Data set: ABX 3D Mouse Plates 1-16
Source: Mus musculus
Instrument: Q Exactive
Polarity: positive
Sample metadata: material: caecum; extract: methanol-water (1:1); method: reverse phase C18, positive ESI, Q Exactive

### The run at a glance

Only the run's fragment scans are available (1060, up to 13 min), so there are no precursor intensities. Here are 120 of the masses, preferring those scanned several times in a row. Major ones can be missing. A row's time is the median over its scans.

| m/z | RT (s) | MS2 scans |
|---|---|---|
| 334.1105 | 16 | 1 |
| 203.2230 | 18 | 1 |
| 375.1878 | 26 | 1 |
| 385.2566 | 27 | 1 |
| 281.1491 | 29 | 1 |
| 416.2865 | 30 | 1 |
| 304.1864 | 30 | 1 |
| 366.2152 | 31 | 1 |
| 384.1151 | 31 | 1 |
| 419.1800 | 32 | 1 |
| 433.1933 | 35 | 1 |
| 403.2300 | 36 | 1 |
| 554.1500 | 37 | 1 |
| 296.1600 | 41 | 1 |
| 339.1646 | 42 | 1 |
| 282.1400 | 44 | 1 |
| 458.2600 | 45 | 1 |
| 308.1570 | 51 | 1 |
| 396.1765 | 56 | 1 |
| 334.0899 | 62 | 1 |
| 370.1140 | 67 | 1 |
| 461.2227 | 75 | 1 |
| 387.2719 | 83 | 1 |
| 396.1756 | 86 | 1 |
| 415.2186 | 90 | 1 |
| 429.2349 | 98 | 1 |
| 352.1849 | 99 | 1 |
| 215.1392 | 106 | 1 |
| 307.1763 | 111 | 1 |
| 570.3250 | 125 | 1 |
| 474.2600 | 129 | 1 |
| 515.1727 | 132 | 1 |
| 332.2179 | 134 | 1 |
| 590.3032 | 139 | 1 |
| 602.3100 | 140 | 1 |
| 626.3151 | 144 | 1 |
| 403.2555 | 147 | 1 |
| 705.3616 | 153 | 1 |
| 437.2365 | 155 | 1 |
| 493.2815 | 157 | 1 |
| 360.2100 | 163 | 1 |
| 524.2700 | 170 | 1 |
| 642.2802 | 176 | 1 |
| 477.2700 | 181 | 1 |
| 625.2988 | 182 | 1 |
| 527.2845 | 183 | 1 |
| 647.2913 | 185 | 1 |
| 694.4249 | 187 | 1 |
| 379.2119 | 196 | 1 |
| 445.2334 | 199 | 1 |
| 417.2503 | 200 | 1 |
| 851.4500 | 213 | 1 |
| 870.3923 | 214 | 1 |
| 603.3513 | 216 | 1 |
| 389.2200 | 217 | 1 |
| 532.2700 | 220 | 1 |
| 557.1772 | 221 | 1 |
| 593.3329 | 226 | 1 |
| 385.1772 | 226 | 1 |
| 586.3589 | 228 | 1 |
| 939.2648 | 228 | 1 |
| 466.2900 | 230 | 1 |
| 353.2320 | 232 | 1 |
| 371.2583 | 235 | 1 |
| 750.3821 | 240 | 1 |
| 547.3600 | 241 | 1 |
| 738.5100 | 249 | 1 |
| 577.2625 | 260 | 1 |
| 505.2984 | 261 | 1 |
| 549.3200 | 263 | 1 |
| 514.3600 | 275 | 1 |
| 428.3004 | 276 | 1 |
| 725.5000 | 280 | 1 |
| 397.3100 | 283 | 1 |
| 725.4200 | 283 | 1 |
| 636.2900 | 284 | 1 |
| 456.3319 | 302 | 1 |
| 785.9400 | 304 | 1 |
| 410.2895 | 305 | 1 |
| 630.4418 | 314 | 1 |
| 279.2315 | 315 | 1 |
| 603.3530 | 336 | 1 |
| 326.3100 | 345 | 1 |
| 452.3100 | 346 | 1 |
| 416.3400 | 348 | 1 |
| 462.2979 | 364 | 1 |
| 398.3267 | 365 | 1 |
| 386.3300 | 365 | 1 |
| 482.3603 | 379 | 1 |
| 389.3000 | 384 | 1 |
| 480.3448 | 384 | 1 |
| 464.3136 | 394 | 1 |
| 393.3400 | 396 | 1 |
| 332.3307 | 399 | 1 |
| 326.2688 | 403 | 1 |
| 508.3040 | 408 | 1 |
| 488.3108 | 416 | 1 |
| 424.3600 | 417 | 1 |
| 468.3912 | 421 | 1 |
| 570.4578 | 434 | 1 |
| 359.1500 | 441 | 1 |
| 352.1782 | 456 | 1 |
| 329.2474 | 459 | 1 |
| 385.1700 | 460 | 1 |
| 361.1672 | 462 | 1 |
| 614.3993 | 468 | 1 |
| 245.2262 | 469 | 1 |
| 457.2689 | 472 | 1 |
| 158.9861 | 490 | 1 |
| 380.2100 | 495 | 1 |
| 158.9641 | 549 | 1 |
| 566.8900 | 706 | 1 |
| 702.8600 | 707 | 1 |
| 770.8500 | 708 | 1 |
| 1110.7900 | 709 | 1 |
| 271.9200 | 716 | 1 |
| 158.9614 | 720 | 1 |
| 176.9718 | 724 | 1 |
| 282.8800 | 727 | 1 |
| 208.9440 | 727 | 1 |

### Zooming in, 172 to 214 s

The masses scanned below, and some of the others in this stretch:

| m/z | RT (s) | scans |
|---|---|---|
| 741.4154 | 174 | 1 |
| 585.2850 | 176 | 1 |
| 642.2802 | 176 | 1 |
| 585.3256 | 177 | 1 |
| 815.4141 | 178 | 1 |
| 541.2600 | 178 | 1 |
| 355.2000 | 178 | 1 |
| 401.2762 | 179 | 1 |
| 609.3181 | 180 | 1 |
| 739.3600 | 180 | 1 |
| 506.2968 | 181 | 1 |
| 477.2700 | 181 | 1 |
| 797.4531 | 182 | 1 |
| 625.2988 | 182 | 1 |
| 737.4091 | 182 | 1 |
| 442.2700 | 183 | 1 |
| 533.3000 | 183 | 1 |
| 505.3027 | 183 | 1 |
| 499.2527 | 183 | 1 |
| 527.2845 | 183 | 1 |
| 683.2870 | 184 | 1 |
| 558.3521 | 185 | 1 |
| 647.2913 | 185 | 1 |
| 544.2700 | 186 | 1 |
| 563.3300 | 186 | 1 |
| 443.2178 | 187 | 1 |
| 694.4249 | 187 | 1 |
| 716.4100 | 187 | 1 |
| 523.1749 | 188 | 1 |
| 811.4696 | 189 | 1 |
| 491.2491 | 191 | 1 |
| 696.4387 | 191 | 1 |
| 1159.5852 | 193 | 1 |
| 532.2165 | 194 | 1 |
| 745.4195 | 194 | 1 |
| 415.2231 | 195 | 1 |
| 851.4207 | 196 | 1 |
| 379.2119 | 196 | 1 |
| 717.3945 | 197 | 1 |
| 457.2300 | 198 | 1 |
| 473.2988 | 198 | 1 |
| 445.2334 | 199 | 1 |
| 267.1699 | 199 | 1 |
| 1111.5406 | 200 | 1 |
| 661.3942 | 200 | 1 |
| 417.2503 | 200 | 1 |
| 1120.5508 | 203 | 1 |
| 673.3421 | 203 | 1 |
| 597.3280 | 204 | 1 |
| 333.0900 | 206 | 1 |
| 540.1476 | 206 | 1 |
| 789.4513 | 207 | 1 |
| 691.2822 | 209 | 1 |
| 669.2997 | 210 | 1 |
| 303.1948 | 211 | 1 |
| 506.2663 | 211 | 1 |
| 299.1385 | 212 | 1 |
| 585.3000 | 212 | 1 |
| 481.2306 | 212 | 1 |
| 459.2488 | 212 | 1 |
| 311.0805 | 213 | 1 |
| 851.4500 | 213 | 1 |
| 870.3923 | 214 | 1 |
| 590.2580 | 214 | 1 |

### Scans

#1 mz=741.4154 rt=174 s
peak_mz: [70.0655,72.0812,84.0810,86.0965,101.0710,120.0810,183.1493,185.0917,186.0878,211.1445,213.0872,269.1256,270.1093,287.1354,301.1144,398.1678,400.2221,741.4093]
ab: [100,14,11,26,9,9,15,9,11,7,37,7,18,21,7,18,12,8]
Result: Best ion formula, uncertain: C33H57N8O11+. A better scan would help confirm this.
Peak assignments: 70.0655 C4H8N+; 72.0812 C4H10N+; 84.0810 C5H10N+; 86.0965 C5H12N+; 101.0710 C4H9N2O+; 120.0810 C8H10N+; 183.1493 C10H19N2O+; 185.0917 C8H13N2O3+; 186.0878 C7H12N3O3+; 211.1445 C11H19N2O2+; 213.0872 C9H13N2O4+; 287.1354 C11H19N4O5+; 398.1678 C16H24N5O7+; 741.4093 C33H57N8O11+ precursor

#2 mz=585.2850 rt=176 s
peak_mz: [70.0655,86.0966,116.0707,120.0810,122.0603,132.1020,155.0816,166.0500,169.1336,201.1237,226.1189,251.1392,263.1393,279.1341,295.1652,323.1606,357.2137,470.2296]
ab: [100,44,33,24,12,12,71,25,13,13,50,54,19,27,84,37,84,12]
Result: Best ion formula, uncertain: C25H41N6O10+. This ion alone may not settle the call.
Peak assignments: 70.0655 C4H8N+; 86.0966 C5H12N+; 116.0707 C5H10NO2+; 120.0810 C8H10N+; 122.0603 C7H8NO+; 132.1020 C6H14NO2+; 155.0816 C7H11N2O2+; 166.0500 C8H8NO3+; 169.1336 C9H17N2O+; 201.1237 C9H17N2O3+; 226.1189 C10H16N3O3+; 251.1392 C13H19N2O3+; 263.1393 C14H19N2O3+; 279.1341 C14H19N2O4+; 295.1652 C15H23N2O4+; 323.1606 C16H23N2O5+; 470.2296 C23H30N6O5+•

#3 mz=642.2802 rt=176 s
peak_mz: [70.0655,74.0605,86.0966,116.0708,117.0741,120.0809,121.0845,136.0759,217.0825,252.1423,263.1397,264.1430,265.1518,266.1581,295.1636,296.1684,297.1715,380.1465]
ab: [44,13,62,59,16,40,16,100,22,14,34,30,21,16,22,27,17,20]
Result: Likely formula C28H43N5O10S ([M+H]+, ion C28H44N5O10S+). A better scan would help confirm this.
Peak assignments: 70.0655 C4H8N+; 74.0605 C3H8NO+; 86.0966 C5H12N+; 116.0708 C5H10NO2+; 120.0809 C8H10N+; 136.0759 C8H10NO+; 217.0825 C8H13N2O5+; 252.1423 C14H22NOS+; 263.1397 C14H19N2O3+; 265.1518 C9H21N4O5+; 266.1581 C15H24NOS+; 296.1684 C16H26NO2S+; 297.1715 C17H21N4O+

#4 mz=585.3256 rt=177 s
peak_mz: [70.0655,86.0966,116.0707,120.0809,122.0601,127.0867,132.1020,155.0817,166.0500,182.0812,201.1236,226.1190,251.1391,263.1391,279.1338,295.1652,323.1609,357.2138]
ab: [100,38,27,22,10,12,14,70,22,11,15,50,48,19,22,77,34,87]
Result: Likely formula C26H44N6O9 ([M+H]+, ion C26H45N6O9+).
Peak assignments: 70.0655 C4H8N+; 86.0966 C5H12N+; 116.0707 C5H10NO2+; 120.0809 C8H10N+; 122.0601 C7H8NO+; 127.0867 C6H11N2O+; 132.1020 C6H14NO2+; 155.0817 C7H11N2O2+; 166.0500 C8H8NO3+; 182.0812 C9H12NO3+; 201.1236 C9H17N2O3+; 226.1190 C10H16N3O3+; 251.1391 C13H19N2O3+; 263.1391 C14H19N2O3+; 279.1338 C14H19N2O4+; 295.1652 C15H23N2O4+; 323.1609 C16H23N2O5+; 357.2138 C16H29N4O5+

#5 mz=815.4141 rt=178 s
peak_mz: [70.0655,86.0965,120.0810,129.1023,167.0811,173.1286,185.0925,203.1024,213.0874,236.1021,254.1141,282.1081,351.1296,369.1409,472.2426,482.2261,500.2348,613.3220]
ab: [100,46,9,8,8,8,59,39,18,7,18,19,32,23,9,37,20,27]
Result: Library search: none. No formula scored well. Low-mass fragments fit 173.1286 C8H17N2O2+, 129.1023 C6H13N2O+, 120.0810 C8H10N+, 86.0965 C5H12N+, 70.0655 C4H8N+.

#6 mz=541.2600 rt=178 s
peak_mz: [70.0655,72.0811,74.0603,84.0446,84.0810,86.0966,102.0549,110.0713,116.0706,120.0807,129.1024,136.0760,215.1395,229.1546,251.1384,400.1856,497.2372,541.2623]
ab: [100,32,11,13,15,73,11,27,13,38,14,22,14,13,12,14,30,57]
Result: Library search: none. No formula scored well. Low-mass fragments fit 136.0760 C8H10NO+, 129.1024 C6H13N2O+, 120.0807 C8H10N+, 116.0706 C5H10NO2+, 110.0713 C5H8N3+, 102.0549 C4H8NO2+, 86.0966 C5H12N+, 84.0810 C5H10N+, 84.0446 C4H6NO+, 74.0603 C3H8NO+, 72.0811 C4H10N+, 70.0655 C4H8N+.

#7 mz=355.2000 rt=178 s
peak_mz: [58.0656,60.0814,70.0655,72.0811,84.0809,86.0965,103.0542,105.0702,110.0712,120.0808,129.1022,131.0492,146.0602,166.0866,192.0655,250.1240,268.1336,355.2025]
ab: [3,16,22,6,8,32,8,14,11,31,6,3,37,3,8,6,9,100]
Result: Likely formula C21H27N2O3 ([M]+, ion C21H27N2O3+). Likely class: Carboxylic acids and derivatives.
Peak assignments: 58.0656 C3H8N+; 60.0814 C3H10N+; 70.0655 C4H8N+; 72.0811 C4H10N+; 84.0809 C5H10N+; 86.0965 C5H12N+; 103.0542 C8H7+; 105.0702 C8H9+; 120.0808 C8H10N+; 129.1022 C6H13N2O+; 131.0492 C9H7O+; 146.0602 C9H8NO+; 166.0866 C9H12NO2+; 192.0655 C10H10NO3+; 268.1336 C17H18NO2+ (C4H9NO lost); 355.2025 C21H27N2O3+ precursor
Candidates for C21H27N2O3 [M]+, with the chance of each: 0.22 C[N+](C)(C)C(Cc1ccccc1)C(=O)NC(Cc1ccccc1)C(=O)O (in silico); 0.78 other

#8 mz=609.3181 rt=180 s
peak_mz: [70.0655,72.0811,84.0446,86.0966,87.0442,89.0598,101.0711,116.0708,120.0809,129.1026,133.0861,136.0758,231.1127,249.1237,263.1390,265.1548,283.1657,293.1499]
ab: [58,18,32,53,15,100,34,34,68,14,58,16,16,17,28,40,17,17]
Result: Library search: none. No formula scored well. Low-mass fragments fit 136.0758 C8H10NO+, 133.0861 C6H13O3+, 129.1026 C6H13N2O+, 120.0809 C8H10N+, 116.0708 C5H10NO2+, 101.0711 C4H9N2O+, 89.0598 C4H9O2+, 87.0442 C4H7O2+, 86.0966 C5H12N+, 84.0446 C4H6NO+, 72.0811 C4H10N+, 70.0655 C4H8N+.

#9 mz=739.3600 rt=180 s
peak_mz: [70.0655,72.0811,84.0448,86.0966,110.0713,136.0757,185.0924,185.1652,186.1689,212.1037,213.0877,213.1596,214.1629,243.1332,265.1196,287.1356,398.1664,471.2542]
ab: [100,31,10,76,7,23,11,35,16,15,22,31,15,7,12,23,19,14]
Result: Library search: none. Formula candidates: C31H55N4O16+ 0.16. Low-mass fragments fit 136.0757 C8H10NO+, 110.0713 C5H8N3+, 86.0966 C5H12N+, 84.0448 C4H6NO+, 72.0811 C4H10N+, 70.0655 C4H8N+.

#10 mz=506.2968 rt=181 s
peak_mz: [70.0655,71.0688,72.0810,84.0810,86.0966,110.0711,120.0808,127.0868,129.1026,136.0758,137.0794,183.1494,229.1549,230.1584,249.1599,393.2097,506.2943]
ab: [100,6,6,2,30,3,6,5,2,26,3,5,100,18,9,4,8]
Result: Best ion formula, uncertain: C25H40N5O6+.
Peak assignments: 70.0655 C4H8N+; 72.0810 C4H10N+; 86.0966 C5H12N+; 120.0808 C8H10N+; 127.0868 C6H11N2O+; 136.0758 C8H10NO+; 183.1494 C10H19N2O+; 229.1549 C11H21N2O3+; 249.1599 C14H21N2O2+; 506.2943 C25H40N5O6+ precursor

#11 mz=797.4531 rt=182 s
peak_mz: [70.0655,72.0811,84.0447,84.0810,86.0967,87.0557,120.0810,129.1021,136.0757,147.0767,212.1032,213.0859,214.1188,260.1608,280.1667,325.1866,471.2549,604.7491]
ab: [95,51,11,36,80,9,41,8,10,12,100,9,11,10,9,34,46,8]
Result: Likely formula C35H60N10O11 ([M+H]+, ion C35H61N10O11+).
Peak assignments: 70.0655 C4H8N+; 72.0811 C4H10N+; 84.0447 C4H6NO+; 84.0810 C5H10N+; 86.0967 C5H12N+; 87.0557 C3H7N2O+; 120.0810 C8H10N+; 129.1021 C6H13N2O+; 136.0757 C8H10NO+; 147.0767 C5H11N2O3+; 212.1032 C9H14N3O3+; 214.1188 C9H16N3O3+; 260.1608 C11H22N3O4+; 280.1667 C14H22N3O3+

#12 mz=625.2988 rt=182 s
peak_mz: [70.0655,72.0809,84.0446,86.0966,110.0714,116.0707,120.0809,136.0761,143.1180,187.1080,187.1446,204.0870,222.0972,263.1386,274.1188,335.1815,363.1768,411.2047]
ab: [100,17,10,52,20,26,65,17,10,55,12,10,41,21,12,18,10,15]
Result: Likely formula C31H40N6O8 ([M+H]+, ion C31H41N6O8+).
Peak assignments: 70.0655 C4H8N+; 72.0809 C4H10N+; 84.0446 C4H6NO+; 86.0966 C5H12N+; 110.0714 C5H8N3+; 116.0707 C5H10NO2+; 120.0809 C8H10N+; 136.0761 C8H10NO+; 143.1180 C7H15N2O+; 187.1080 C8H15N2O3+; 187.1446 C9H19N2O2+; 204.0870 C8H14NO5+; 222.0972 C8H16NO6+; 263.1386 C14H19N2O3+; 274.1188 C14H16N3O3+; 335.1815 C14H27N2O7+
Candidates for C31H40N6O8 [M+H]+, with the chance of each: 0.21 CC(NC(=O)C1CCCN1C(=O)C(Cc1ccccc1)NC(=O)CNC(=O)C(CO)NC(=O)C(N)Cc1ccccc1)C(=O)O (in silico); 0.79 other

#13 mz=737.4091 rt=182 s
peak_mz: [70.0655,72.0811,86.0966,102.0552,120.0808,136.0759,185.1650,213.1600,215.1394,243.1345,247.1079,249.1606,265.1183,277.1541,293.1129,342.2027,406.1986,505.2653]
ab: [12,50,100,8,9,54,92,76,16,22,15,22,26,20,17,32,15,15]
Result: Likely formula C35H56N6O11 ([M+H]+, ion C35H57N6O11+).
Peak assignments: 70.0655 C4H8N+; 72.0811 C4H10N+; 86.0966 C5H12N+; 102.0552 C4H8NO2+; 120.0808 C8H10N+; 136.0759 C8H10NO+; 185.1650 C10H21N2O+; 213.1600 C11H21N2O2+; 215.1394 C10H19N2O3+; 243.1345 C11H19N2O4+; 247.1079 C13H15N2O3+; 249.1606 C14H21N2O2+; 265.1183 C13H17N2O4+; 277.1541 C15H21N2O3+; 293.1129 C14H17N2O5+; 342.2027 C16H28N3O5+; 406.1986 C20H28N3O6+

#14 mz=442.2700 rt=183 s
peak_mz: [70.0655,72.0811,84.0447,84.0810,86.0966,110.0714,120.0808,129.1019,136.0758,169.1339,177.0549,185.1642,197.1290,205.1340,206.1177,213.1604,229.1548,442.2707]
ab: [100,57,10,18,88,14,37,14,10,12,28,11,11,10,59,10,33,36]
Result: Likely formula C25H35N3O4 ([M+H]+, ion C25H36N3O4+). Likely class: Phenols.
Peak assignments: 70.0655 C4H8N+; 72.0811 C4H10N+; 84.0447 C4H6NO+; 84.0810 C5H10N+; 86.0966 C5H12N+; 110.0714 C5H8N3+; 120.0808 C8H10N+; 129.1019 C6H13N2O+; 136.0758 C8H10NO+; 169.1339 C9H17N2O+; 177.0549 C10H9O3+; 185.1642 C10H21N2O+; 197.1290 C10H17N2O2+; 205.1340 C12H17N2O+; 206.1177 C12H16NO2+; 213.1604 C11H21N2O2+; 229.1548 C11H21N2O3+; 442.2707 C25H36N3O4+ precursor
Candidates for C25H35N3O4 [M+H]+, with the chance of each: 0.09 NCCCCN(CCCNC(=O)CCc1ccc(O)cc1)C(=O)CCc1ccc(O)cc1 (in silico); 0.05 O=C(CCc1ccc(O)cc1)NCCCCNCCCNC(=O)CCc1ccc(O)cc1 (in silico); 0.86 other

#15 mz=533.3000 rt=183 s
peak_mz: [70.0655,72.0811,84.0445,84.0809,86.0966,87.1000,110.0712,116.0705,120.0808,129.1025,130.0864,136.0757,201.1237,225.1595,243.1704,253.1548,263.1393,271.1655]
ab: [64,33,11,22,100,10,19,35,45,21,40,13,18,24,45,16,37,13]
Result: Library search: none. Formula candidates: C32H41N2O5+ 0.13. Low-mass fragments fit 136.0757 C8H10NO+, 130.0864 C6H12NO2+, 129.1025 C6H13N2O+, 120.0808 C8H10N+, 116.0705 C5H10NO2+, 110.0712 C5H8N3+, 86.0966 C5H12N+, 84.0809 C5H10N+, 84.0445 C4H6NO+, 72.0811 C4H10N+, 70.0655 C4H8N+.

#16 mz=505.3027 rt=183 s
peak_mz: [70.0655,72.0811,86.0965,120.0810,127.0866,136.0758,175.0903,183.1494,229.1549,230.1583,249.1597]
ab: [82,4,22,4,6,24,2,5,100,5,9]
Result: [M+H]+ of C26H40N4O6; a weak lead is CCC(C)C(NC(=O)C1CCCN1C(=O)C(NC(=O)C(N)Cc1ccc(O)cc1)C(C)CC)C(=O)O or something close to it.
Peak assignments: 70.0655 C4H8N+; 86.0965 C5H12N+; 120.0810 C8H10N+; 127.0866 C6H11N2O+; 136.0758 C8H10NO+; 183.1494 C10H19N2O+; 229.1549 C11H21N2O3+; 249.1597 C14H21N2O2+

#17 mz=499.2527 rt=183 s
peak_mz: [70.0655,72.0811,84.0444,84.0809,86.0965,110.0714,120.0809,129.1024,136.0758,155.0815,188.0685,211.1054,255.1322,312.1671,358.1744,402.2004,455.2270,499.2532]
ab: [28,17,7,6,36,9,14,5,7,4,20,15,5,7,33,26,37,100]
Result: Likely formula C24H36N4O6 ([M+Na]+, ion C24H36N4NaO6+). A better scan would help confirm this.
Peak assignments: 70.0655 C4H8N+; 72.0811 C4H10N+; 84.0444 C4H6NO+; 84.0809 C5H10N+; 86.0965 C5H12N+; 110.0714 C5H8N3+; 120.0809 C8H10N+; 129.1024 C6H13N2O+; 136.0758 C8H10NO+; 155.0815 C7H11N2O2+; 188.0685 C9H11NNaO2+; 211.1054 C8H16N2NaO3+; 255.1322 C10H20N2NaO4+; 358.1744 C17H25N3NaO4+; 402.2004 C19H29N3NaO5+ (C5H7NO lost); 455.2270 C22H32N4NaO5+ (C2H4O lost); 499.2532 C24H36N4NaO6+ precursor
Candidates for C24H36N4O6 [M+Na]+, with the chance of each: 0.08 CCC(C)C(N)C(=O)NC(C(=O)NC(Cc1ccccc1)C(=O)N1CCCC1C(=O)O)C(C)O (in silico); 0.03 CCC(C)C(NC(=O)C(N)C(C)O)C(=O)NC(Cc1ccccc1)C(=O)N1CCCC1C(=O)O (in silico); 0.89 other

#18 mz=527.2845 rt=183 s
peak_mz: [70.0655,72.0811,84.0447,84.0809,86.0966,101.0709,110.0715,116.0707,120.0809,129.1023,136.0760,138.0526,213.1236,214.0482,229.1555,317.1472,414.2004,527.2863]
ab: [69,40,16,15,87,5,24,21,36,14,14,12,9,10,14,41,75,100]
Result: Comes out with scan 16, and the two masses fit one molecule, C26H40N4O6, as [M+H]+ there and [M+Na]+ here. [M+Na]+ of C26H40N4O6; a weak lead is CCC(C)C(NC(=O)C1CCCN1C(=O)C(NC(=O)C(N)Cc1ccc(O)cc1)C(C)CC)C(=O)O or something close to it. This ion alone may not settle the call.
Peak assignments: 70.0655 C4H8N+; 72.0811 C4H10N+; 84.0447 C4H6NO+; 84.0809 C5H10N+; 86.0966 C5H12N+; 101.0709 C4H9N2O+; 110.0715 C5H8N3+; 116.0707 C5H10NO2+; 120.0809 C8H10N+; 129.1023 C6H13N2O+; 136.0760 C8H10NO+; 138.0526 C5H9NNaO2+; 213.1236 C10H17N2O3+; 214.0482 C10H9NNaO3+; 229.1555 C11H21N2O3+; 414.2004 C20H29N3NaO5+; 527.2863 C26H40N4NaO6+ precursor

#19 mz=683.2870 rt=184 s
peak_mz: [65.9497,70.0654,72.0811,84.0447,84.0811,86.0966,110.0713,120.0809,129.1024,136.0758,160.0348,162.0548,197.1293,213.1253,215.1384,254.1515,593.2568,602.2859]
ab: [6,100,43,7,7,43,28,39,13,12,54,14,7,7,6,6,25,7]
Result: Best ion formula, uncertain: C29H43N6O13+. The call may need more than this one scan.
Peak assignments: 70.0654 C4H8N+; 72.0811 C4H10N+; 84.0447 C4H6NO+; 84.0811 C5H10N+; 86.0966 C5H12N+; 110.0713 C5H8N3+; 120.0809 C8H10N+; 129.1024 C6H13N2O+; 136.0758 C8H10NO+; 160.0348 C4H6N3O4+; 162.0548 C9H8NO2+; 197.1293 C10H17N2O2+; 215.1384 C10H19N2O3+; 593.2568 C26H37N6O10+ (C3H6O3 lost)

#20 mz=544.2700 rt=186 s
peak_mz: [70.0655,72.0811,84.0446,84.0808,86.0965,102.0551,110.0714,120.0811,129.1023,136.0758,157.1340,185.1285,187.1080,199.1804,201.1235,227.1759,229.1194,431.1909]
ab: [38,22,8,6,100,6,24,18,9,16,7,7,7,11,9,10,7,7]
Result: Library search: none. No formula scored well. Low-mass fragments fit 157.1340 C8H17N2O+, 136.0758 C8H10NO+, 129.1023 C6H13N2O+, 120.0811 C8H10N+, 110.0714 C5H8N3+, 102.0551 C4H8NO2+, 86.0965 C5H12N+, 84.0808 C5H10N+, 84.0446 C4H6NO+, 72.0811 C4H10N+, 70.0655 C4H8N+.

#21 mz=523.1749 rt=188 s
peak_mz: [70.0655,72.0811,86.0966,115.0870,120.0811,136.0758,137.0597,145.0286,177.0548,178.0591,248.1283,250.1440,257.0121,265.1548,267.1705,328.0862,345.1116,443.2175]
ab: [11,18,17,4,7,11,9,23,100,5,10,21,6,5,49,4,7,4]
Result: Likely formula C24H30N2O9S ([M+H]+, ion C24H31N2O9S+). Likely class: Cinnamic acids and derivatives.
Peak assignments: 70.0655 C4H8N+; 72.0811 C4H10N+; 86.0966 C5H12N+; 115.0870 C5H11N2O+; 120.0811 C8H10N+; 136.0758 C8H10NO+; 137.0597 C8H9O2+; 145.0286 C9H5O2+; 177.0548 C10H9O3+; 248.1283 C14H18NO3+; 250.1440 C14H20NO3+; 257.0121 C10H9O6S+; 265.1548 C14H21N2O3+; 267.1705 C14H23N2O3+
Candidates for C24H30N2O9S [M+H]+, with the chance of each: 0.18 COc1cc(CCC(=O)NCCCCNC(=O)C=Cc2ccc(OS(=O)(=O)O)c(OC)c2)ccc1O (in silico); 0.82 other

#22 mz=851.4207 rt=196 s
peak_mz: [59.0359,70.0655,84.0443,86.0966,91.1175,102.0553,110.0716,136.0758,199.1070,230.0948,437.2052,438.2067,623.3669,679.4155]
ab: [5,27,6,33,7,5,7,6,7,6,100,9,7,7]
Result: Likely formula C23H30N2O5 ([2M+Na]+, ion C46H60N4NaO10+). This ion alone may not settle the call.
Peak assignments: 70.0655 C4H8N+; 84.0443 C4H6NO+; 86.0966 C5H12N+; 102.0553 C4H8NO2+; 110.0716 C5H8N3+; 136.0758 C8H10NO+; 199.1070 C9H15N2O3+; 230.0948 C15H13NNa+

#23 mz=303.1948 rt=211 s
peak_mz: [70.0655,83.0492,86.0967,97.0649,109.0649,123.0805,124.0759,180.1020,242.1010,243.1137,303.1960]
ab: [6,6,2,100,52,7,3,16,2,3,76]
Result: Likely formula C19H26O3 ([M+H]+, ion C19H27O3+).
Peak assignments: 83.0492 C5H7O+; 97.0649 C6H9O+; 109.0649 C7H9O+; 123.0805 C8H11O+; 303.1960 C19H27O3+ precursor
Candidates for C19H26O3 [M+H]+, with the chance of each: 0.48 16alpha-hydroxyandrost-4-ene-3,17-dione, CC12CCC3C(CCC4=CC(=O)CCC43C)C1CC(O)C2=O; 0.08 CC12CCC3C(CCC4=CC(=O)CCC43C)C1CC(=O)OC2; 0.05 15beta-hydroxyandrostenedione, CC12CCC(=O)C=C1CCC1C2CCC2(C)C(=O)CC(O)C12; 0.04 Testololactone, CC12CCC3C(CC=C4CC(=O)CCC43C)C1CCC(=O)O2 (in silico); 0.04 12beta-hydroxyandrost-4-ene-3,17-dione, CC12CCC(=O)C=C1CCC1C2CC(O)C2(C)C(=O)CCC12; 0.31 other

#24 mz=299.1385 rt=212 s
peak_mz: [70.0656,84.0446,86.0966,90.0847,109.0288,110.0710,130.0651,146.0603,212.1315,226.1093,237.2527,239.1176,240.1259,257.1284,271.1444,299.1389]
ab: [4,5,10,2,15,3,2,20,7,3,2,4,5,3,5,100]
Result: Formula only (level 4): C17H18N2O3, [M+H]+.
Peak assignments: 70.0656 C4H8N+; 84.0446 C4H6NO+; 86.0966 C5H12N+; 109.0288 C6H5O2+; 130.0651 C9H8N+; 146.0603 C9H8NO+; 212.1315 C14H16N2+•; 226.1093 C14H14N2O+•; 239.1176 C15H15N2O+ (C2H4O2 lost); 240.1259 C15H16N2O+•; 257.1284 C15H17N2O2+ (C2H2O lost); 271.1444 C16H19N2O2+ (CO lost); 299.1389 C17H19N2O3+ precursor

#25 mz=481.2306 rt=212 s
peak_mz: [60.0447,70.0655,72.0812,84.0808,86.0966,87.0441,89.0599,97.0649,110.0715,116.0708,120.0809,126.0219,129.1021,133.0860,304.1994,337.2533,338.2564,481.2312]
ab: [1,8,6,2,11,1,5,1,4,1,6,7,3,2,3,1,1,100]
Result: Likely formula C25H34N2O6 ([M+Na]+, ion C25H34N2NaO6+). Likely class: Phenols. This ion alone may not settle the call.
Peak assignments: 60.0447 C2H6NO+; 70.0655 C4H8N+; 72.0812 C4H10N+; 84.0808 C5H10N+; 86.0966 C5H12N+; 87.0441 C4H7O2+; 97.0649 C6H9O+; 116.0708 C5H10NO2+; 120.0809 C8H10N+; 129.1021 C6H13N2O+; 337.2533 C24H33O+; 481.2312 C25H34N2NaO6+ precursor

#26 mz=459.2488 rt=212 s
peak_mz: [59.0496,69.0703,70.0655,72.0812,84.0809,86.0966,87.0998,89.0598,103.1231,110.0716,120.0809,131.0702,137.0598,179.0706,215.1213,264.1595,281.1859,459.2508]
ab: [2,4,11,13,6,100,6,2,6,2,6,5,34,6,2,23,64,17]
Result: Appears at about the same time as scan 25, and together they fit one molecule, C25H34N2O6, as [M+Na]+ there and [M+H]+ here. So this ion is probably C25H35N2O6+.
Peak assignments: 70.0655 C4H8N+; 72.0812 C4H10N+; 84.0809 C5H10N+; 86.0966 C5H12N+; 103.1231 C5H15N2+; 120.0809 C8H10N+; 131.0702 C6H11O3+; 137.0598 C8H9O2+; 179.0706 C10H11O3+; 264.1595 C15H22NO3+; 281.1859 C15H25N2O3+; 459.2508 C25H35N2O6+ precursor
Candidates for C25H34N2O6 [M+H]+, with the chance of each: 0.16 COc1cc(CCC(=O)NCCCCCNC(=O)CCc2ccc(O)c(OC)c2)ccc1O (in silico); 0.04 COc1ccc(CCC(=O)NCCCCCNC(=O)CCc2ccc(OC)c(O)c2)cc1O (in silico); 0.80 other

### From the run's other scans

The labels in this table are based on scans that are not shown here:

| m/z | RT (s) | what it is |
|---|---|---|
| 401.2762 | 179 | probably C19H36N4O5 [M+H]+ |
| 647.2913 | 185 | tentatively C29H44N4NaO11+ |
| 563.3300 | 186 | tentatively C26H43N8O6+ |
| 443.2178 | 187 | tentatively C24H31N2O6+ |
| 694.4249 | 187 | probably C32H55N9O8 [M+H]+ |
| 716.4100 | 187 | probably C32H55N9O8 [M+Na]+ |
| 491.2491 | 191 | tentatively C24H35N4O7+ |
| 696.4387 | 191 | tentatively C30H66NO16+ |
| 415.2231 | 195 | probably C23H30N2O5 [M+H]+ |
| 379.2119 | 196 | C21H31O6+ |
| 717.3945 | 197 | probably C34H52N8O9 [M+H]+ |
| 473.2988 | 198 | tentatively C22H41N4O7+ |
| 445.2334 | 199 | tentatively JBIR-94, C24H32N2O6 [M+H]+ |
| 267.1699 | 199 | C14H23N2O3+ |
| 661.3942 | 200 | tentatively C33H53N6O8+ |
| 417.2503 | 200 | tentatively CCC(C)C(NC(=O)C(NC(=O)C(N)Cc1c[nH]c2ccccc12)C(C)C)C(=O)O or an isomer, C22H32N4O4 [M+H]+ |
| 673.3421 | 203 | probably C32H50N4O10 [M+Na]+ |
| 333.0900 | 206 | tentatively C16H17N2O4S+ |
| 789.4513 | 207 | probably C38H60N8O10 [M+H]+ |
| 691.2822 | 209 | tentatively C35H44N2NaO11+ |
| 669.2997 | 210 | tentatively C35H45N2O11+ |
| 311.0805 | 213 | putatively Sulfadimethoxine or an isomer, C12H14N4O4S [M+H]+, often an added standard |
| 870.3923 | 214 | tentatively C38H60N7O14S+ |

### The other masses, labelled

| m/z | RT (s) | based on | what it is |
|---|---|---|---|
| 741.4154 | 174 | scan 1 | tentatively C33H57N8O11+ |
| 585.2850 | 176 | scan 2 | tentatively C25H41N6O10+ |
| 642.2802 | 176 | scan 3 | probably C28H43N5O10S [M+H]+ |
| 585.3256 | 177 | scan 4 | probably C26H44N6O9 [M+H]+ |
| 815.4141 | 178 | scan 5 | no label |
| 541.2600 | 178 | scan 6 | no label |
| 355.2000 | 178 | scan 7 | probably C21H27N2O3 [M]+ |
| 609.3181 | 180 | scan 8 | no label |
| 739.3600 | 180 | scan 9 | no label |
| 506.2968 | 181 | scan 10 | tentatively C25H40N5O6+ |
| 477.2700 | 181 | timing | probably [M+H]+ of the molecule that gives 499.2527 (C24H36N4O6) |
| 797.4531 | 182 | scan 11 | probably C35H60N10O11 [M+H]+ |
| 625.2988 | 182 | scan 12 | probably C31H40N6O8 [M+H]+ |
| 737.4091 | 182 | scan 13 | probably C35H56N6O11 [M+H]+ |
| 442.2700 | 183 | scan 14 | probably C25H35N3O4 [M+H]+ |
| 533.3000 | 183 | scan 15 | no label |
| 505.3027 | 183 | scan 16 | tentatively CCC(C)C(NC(=O)C1CCCN1C(=O)C(NC(=O)C(N)Cc1ccc(O)cc1)C(C)CC)C(=O)O or an isomer, C26H40N4O6 [M+H]+ |
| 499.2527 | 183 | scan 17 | probably C24H36N4O6 [M+Na]+ |
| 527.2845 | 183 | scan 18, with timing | probably [M+Na]+ of the molecule that gives 505.3027 (C26H40N4O6) |
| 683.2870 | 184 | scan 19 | tentatively C29H43N6O13+ |
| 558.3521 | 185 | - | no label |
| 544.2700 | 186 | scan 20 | no label |
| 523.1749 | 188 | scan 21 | probably C24H30N2O9S [M+H]+ |
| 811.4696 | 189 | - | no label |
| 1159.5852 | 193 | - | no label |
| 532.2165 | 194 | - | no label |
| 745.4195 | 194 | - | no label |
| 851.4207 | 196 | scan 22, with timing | probably [2M+Na]+ of the molecule that gives 415.2231 (C23H30N2O5) |
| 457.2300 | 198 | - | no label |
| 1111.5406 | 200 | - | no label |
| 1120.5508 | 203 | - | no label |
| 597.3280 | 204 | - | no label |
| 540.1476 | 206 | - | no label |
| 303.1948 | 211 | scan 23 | probably C19H26O3 [M+H]+ |
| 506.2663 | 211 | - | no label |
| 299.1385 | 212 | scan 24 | probably C17H18N2O3 [M+H]+ |
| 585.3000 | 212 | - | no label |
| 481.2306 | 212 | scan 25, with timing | probably [M+Na]+ of the molecule that gives 459.2488 (C25H34N2O6) |
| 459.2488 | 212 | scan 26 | probably C25H34N2O6 [M+H]+ |
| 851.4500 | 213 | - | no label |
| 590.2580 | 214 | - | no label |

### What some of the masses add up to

- At 183 s, 2 masses probably come from one molecule, tentatively CCC(C)C(NC(=O)C1CCCN1C(=O)C(NC(=O)C(N)Cc1ccc(O)cc1)C(C)CC)C(=O)O or an isomer (C26H40N4O6): 505.3027 [M+H]+ and 527.2845 [M+Na]+.
- At 183 s, 2 masses probably come from one molecule, C24H36N4O6: 499.2527 [M+Na]+ and 477.2700 [M+H]+.
- At 195 s, 2 masses probably come from one molecule, C23H30N2O5: 415.2231 [M+H]+ and 851.4207 [2M+Na]+.
- At 212 s, 2 masses probably come from one molecule, C25H34N2O6: 459.2488 [M+H]+ and 481.2306 [M+Na]+.